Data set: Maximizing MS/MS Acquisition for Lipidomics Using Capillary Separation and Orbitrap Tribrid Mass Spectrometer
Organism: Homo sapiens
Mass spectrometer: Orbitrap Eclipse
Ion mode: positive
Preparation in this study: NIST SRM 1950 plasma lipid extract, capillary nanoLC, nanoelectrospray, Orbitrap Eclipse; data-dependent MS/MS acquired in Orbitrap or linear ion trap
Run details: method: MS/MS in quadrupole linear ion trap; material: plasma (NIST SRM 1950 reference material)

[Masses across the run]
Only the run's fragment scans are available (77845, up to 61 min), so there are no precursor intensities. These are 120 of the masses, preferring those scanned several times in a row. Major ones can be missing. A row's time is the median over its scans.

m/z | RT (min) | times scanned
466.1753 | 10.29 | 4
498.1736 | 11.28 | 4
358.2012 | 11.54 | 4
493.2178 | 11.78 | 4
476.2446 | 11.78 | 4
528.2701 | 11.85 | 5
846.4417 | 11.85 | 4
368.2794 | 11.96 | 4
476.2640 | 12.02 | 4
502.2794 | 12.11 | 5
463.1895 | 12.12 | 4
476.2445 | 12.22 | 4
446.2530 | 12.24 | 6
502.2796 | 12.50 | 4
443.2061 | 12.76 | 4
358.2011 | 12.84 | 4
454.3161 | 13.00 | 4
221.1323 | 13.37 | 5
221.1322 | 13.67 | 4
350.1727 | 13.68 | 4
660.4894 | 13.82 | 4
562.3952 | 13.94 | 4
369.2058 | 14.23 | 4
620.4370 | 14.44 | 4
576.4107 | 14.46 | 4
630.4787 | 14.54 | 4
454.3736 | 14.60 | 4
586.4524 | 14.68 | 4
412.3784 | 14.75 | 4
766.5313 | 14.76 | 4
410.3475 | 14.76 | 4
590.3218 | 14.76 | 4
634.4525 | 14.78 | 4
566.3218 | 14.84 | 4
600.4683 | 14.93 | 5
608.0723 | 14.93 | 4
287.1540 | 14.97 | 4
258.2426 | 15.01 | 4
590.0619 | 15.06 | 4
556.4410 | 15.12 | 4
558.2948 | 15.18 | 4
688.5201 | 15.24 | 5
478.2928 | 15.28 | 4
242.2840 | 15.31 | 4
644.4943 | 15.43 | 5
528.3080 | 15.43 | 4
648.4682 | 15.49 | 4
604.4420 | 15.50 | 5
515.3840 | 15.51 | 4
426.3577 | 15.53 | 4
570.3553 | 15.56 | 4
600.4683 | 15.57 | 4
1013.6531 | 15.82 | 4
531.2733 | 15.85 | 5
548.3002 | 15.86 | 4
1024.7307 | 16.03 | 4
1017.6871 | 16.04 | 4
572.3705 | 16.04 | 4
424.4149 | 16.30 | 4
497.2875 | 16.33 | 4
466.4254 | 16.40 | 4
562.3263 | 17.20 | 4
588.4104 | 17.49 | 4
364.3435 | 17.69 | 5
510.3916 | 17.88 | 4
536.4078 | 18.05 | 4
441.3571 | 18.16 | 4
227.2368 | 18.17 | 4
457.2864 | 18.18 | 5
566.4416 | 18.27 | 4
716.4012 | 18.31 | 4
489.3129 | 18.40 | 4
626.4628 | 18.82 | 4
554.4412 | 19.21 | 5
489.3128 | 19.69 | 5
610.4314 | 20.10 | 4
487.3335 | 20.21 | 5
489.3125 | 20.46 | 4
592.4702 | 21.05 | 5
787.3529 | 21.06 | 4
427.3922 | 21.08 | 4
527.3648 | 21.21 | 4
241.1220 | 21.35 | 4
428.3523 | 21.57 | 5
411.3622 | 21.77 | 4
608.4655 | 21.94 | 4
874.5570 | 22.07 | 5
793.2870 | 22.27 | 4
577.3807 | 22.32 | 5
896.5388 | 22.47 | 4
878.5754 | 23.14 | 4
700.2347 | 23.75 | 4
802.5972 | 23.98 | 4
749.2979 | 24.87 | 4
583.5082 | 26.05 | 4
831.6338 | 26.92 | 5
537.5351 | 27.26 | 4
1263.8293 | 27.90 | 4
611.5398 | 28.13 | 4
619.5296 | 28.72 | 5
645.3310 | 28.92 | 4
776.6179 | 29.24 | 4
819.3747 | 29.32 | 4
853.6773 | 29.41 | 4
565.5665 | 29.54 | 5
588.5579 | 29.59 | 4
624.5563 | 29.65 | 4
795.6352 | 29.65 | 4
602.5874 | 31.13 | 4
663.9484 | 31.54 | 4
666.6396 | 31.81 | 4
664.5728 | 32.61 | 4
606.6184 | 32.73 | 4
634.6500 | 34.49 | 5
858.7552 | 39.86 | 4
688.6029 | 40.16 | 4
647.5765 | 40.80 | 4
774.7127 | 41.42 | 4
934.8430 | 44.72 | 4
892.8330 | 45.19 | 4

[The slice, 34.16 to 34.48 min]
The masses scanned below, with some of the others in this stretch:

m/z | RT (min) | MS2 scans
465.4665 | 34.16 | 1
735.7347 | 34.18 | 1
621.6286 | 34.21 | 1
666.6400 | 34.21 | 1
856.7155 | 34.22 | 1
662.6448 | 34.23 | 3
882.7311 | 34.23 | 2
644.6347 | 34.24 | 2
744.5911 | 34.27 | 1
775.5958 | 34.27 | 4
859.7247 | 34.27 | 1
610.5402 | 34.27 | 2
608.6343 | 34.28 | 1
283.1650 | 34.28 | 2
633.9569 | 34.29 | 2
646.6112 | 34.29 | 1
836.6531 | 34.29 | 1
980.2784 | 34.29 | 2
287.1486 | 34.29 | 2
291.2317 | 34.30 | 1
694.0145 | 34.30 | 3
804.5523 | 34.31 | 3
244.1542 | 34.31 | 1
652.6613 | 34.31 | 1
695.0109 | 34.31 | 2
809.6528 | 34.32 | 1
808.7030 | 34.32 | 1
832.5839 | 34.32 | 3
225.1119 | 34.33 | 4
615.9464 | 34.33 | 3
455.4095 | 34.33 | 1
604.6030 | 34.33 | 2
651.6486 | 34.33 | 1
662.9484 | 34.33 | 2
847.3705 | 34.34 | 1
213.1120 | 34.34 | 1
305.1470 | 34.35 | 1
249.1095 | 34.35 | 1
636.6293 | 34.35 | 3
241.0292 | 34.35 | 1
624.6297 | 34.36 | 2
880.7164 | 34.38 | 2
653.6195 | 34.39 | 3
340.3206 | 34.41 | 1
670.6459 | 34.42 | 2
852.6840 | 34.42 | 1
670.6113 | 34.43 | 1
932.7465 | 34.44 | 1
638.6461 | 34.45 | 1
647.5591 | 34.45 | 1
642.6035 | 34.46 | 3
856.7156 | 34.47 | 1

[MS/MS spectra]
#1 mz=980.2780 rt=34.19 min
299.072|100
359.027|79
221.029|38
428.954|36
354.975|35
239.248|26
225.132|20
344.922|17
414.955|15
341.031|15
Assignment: Reads as siloxane background ion. This scan alone may not settle the call.

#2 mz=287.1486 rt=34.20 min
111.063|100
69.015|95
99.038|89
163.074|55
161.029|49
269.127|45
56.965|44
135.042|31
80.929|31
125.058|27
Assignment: Formula: undetermined. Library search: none.

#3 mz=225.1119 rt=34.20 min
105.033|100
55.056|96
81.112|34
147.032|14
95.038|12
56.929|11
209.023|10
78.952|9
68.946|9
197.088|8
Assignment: Tentative composition C12H17O4+.

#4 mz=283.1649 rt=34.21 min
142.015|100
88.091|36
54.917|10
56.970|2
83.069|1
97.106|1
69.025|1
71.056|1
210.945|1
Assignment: Tentative composition C14H23N2O4+. This scan alone may not settle the call.

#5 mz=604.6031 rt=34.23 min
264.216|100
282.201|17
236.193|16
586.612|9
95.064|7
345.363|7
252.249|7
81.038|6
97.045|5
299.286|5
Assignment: Tentative composition C40H78NO2+. This ion alone may not settle the call. Some main peaks are unassigned, so the spectrum may be mixed.

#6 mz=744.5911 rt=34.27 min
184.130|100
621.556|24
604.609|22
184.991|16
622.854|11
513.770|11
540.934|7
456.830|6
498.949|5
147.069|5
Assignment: Tentative composition C42H83NO7P+. This ion alone may not settle the call. Some main peaks are unassigned, so the spectrum may be mixed.

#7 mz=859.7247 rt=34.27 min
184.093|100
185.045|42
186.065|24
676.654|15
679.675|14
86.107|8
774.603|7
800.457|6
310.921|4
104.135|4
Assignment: Tentative composition C49H100N2O7P+. This scan alone may not settle the call.

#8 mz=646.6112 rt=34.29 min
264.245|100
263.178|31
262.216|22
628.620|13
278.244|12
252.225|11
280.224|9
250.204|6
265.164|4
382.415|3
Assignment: Tentative composition C40H81NNaO3+. This ion alone may not settle the call.
Annotated peaks:
- 278.244: C16H33NNaO+
- 280.224: C15H31NNaO2+

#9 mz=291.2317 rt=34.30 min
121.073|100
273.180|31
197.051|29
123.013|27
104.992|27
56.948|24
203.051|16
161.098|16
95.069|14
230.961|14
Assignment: Tentative composition C19H31O2+. Some main peaks are unassigned, so the spectrum may be mixed.

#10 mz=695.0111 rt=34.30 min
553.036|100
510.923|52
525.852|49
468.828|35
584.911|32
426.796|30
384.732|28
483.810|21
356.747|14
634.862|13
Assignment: Reads as inorganic or metal-containing ion.

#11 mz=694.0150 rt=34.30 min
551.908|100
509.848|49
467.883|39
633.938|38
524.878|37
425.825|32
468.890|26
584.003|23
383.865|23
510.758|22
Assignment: Reads as inorganic or metal-containing ion.

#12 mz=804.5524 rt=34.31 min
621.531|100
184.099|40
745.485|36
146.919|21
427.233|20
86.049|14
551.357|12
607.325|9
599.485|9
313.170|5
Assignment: Tentative composition C44H80NNaO8P+.

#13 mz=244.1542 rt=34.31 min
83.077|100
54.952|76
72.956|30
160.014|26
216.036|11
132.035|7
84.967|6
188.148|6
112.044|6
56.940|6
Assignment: Tentative composition C12H22NO4+. Some main peaks are unassigned, so the spectrum may be mixed.

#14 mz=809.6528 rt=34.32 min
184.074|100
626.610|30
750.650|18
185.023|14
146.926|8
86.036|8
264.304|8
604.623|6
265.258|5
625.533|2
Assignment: Tentative composition C47H90N2O6P+.

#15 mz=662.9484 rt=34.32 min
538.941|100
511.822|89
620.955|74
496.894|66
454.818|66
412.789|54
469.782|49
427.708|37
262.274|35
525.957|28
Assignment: Reads as inorganic or metal-containing ion.

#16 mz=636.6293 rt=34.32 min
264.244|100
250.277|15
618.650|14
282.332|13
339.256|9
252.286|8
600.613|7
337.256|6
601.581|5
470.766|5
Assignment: Tentative composition C41H82NO3+.

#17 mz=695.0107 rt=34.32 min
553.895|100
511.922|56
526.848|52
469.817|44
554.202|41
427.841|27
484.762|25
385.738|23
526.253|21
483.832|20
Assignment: Reads as inorganic or metal-containing ion.

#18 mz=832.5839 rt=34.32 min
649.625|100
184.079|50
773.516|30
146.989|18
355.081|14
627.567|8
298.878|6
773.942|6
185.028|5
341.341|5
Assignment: Tentative composition C48H83NO8P+. This scan alone may not settle the call.

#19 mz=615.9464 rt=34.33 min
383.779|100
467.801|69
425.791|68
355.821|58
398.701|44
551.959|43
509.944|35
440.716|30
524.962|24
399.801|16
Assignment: Reads as inorganic or metal-containing ion.

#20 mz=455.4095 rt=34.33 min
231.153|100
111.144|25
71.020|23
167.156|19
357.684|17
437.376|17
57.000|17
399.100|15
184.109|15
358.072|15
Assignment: Tentative composition C28H55O4+. This scan alone may not settle the call.

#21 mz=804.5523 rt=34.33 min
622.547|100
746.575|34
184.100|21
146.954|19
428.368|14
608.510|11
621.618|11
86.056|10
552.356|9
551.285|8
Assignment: Likely formula C44H80NO8P ([M+Na]+, ion C44H80NNaO8P+). Class: Glycerophospholipids. This scan alone may not settle the call.

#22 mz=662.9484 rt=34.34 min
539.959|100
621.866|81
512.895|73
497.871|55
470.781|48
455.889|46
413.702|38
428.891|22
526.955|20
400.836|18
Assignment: Reads as inorganic or metal-containing ion.

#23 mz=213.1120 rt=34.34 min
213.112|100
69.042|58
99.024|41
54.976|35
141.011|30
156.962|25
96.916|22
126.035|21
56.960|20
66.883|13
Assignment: Formula: undetermined. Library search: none.

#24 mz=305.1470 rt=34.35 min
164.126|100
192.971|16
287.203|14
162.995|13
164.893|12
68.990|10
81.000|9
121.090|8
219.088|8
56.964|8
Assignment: Tentative composition C14H22N2NaO4+. This ion alone may not settle the call. Some main peaks are unassigned, so the spectrum may be mixed.

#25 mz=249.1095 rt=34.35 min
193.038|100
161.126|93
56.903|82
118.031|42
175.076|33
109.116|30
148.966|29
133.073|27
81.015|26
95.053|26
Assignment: Tentative composition C12H18NaO4+. This ion alone may not settle the call. Some main peaks are unassigned, so the spectrum may be mixed.

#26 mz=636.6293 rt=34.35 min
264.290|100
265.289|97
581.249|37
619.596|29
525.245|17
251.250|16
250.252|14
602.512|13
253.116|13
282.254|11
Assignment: Tentative composition C41H82NO3+. Some main peaks are unassigned, so the spectrum may be mixed.

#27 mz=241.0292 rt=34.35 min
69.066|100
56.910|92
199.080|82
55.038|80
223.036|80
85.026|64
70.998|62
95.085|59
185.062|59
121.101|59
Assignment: Formula: undetermined. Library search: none.

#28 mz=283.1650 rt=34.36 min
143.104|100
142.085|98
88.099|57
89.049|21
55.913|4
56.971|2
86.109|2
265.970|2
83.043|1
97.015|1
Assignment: Tentative composition C14H23N2O4+. This scan alone may not settle the call.
Annotated peaks:
- 142.085: C7H12NO2+

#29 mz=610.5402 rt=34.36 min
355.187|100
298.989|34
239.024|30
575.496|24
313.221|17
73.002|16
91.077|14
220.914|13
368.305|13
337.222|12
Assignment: Tentative composition C37H72NO5+.

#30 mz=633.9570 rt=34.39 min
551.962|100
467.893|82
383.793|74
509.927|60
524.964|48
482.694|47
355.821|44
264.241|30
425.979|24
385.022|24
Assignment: Reads as inorganic or metal-containing ion.

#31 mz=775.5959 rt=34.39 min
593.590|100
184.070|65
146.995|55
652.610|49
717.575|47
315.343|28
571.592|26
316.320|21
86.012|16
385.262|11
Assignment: Likely the lipid PC 34:2 (C42H80NO8P, [M+NH4]+).
Annotated peaks:
- 146.995: C3H4N2O3P+
- 316.320: C19H42NO2+
- 385.262: C27H33N2+
- 717.575: C41H82O7P+ loss of CH2N2O

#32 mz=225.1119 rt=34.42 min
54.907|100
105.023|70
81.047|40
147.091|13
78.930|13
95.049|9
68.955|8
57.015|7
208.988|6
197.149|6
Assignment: Ion formula C12H17O4+; adduct and structure open. This scan alone may not settle the call.

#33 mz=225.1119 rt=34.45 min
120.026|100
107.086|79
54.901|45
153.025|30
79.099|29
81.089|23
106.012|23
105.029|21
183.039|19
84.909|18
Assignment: Ion formula C12H17O4+; adduct and structure open. This scan alone may not settle the call. Some main peaks are unassigned, so the spectrum may be mixed.

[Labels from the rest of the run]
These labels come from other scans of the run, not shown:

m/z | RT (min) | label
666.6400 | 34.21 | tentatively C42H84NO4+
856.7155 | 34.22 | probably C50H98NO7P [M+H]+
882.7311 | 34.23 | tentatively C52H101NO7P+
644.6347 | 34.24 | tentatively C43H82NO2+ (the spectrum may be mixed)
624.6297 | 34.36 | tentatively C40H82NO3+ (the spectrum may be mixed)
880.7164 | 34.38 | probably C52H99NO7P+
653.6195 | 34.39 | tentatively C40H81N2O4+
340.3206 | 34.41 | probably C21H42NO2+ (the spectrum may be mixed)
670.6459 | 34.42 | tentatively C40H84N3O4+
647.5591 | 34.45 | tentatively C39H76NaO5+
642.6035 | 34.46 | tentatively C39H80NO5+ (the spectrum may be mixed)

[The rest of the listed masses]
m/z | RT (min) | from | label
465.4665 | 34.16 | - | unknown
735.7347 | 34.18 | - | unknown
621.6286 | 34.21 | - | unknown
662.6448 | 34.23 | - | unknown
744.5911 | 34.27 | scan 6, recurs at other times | tentatively C42H83NO7P+ (the spectrum may be mixed) (perhaps background, or a peak's tail)
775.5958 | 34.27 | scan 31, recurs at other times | likely PC 34:2, C42H80NO8P [M+NH4]+ (perhaps background, or a peak's tail)
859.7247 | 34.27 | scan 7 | tentatively C49H100N2O7P+
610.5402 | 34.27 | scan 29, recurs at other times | tentatively C37H72NO5+ (perhaps background, or a peak's tail)
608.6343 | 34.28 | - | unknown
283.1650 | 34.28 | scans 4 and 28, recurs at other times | tentatively C14H23N2O4+ (perhaps background, or a peak's tail)
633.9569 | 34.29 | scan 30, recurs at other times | probably an inorganic or metal-containing ion (perhaps background, or a peak's tail)
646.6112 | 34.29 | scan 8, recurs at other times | tentatively C40H81NNaO3+ (perhaps background, or a peak's tail)
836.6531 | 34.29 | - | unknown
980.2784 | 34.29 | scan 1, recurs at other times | probably a siloxane background ion (perhaps background, or a peak's tail)
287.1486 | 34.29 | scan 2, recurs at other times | unknown (perhaps background, or a peak's tail)
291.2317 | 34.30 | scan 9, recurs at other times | tentatively C19H31O2+ (the spectrum may be mixed) (perhaps background, or a peak's tail)
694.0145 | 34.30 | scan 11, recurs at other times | probably an inorganic or metal-containing ion (perhaps background, or a peak's tail)
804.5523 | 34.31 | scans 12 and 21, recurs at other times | probably C44H80NO8P [M+Na]+ (perhaps background, or a peak's tail)
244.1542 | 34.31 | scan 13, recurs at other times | tentatively C12H22NO4+ (the spectrum may be mixed) (perhaps background, or a peak's tail)
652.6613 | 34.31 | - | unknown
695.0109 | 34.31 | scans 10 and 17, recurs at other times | probably an inorganic or metal-containing ion (perhaps background, or a peak's tail)
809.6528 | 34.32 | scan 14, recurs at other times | tentatively C47H90N2O6P+ (perhaps background, or a peak's tail)
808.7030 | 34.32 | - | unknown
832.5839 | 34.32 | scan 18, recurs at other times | tentatively C48H83NO8P+ (perhaps background, or a peak's tail)
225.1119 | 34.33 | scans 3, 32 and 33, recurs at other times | tentatively C12H17O4+ (perhaps background, or a peak's tail)
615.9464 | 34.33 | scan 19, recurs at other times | probably an inorganic or metal-containing ion (perhaps background, or a peak's tail)
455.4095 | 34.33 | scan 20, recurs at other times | tentatively C28H55O4+ (perhaps background, or a peak's tail)
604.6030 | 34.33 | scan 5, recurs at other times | tentatively C40H78NO2+ (the spectrum may be mixed) (perhaps background, or a peak's tail)
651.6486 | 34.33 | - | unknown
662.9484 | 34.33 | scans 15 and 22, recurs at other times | probably an inorganic or metal-containing ion (perhaps background, or a peak's tail)
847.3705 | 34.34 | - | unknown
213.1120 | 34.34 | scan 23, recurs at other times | unknown (perhaps background, or a peak's tail)
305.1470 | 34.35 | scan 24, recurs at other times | tentatively C14H22N2NaO4+ (the spectrum may be mixed) (perhaps background, or a peak's tail)
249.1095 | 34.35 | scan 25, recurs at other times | tentatively C12H18NaO4+ (the spectrum may be mixed) (perhaps background, or a peak's tail)
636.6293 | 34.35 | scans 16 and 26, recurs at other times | tentatively C41H82NO3+ (perhaps background, or a peak's tail)
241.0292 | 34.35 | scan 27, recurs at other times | unknown (perhaps background, or a peak's tail)
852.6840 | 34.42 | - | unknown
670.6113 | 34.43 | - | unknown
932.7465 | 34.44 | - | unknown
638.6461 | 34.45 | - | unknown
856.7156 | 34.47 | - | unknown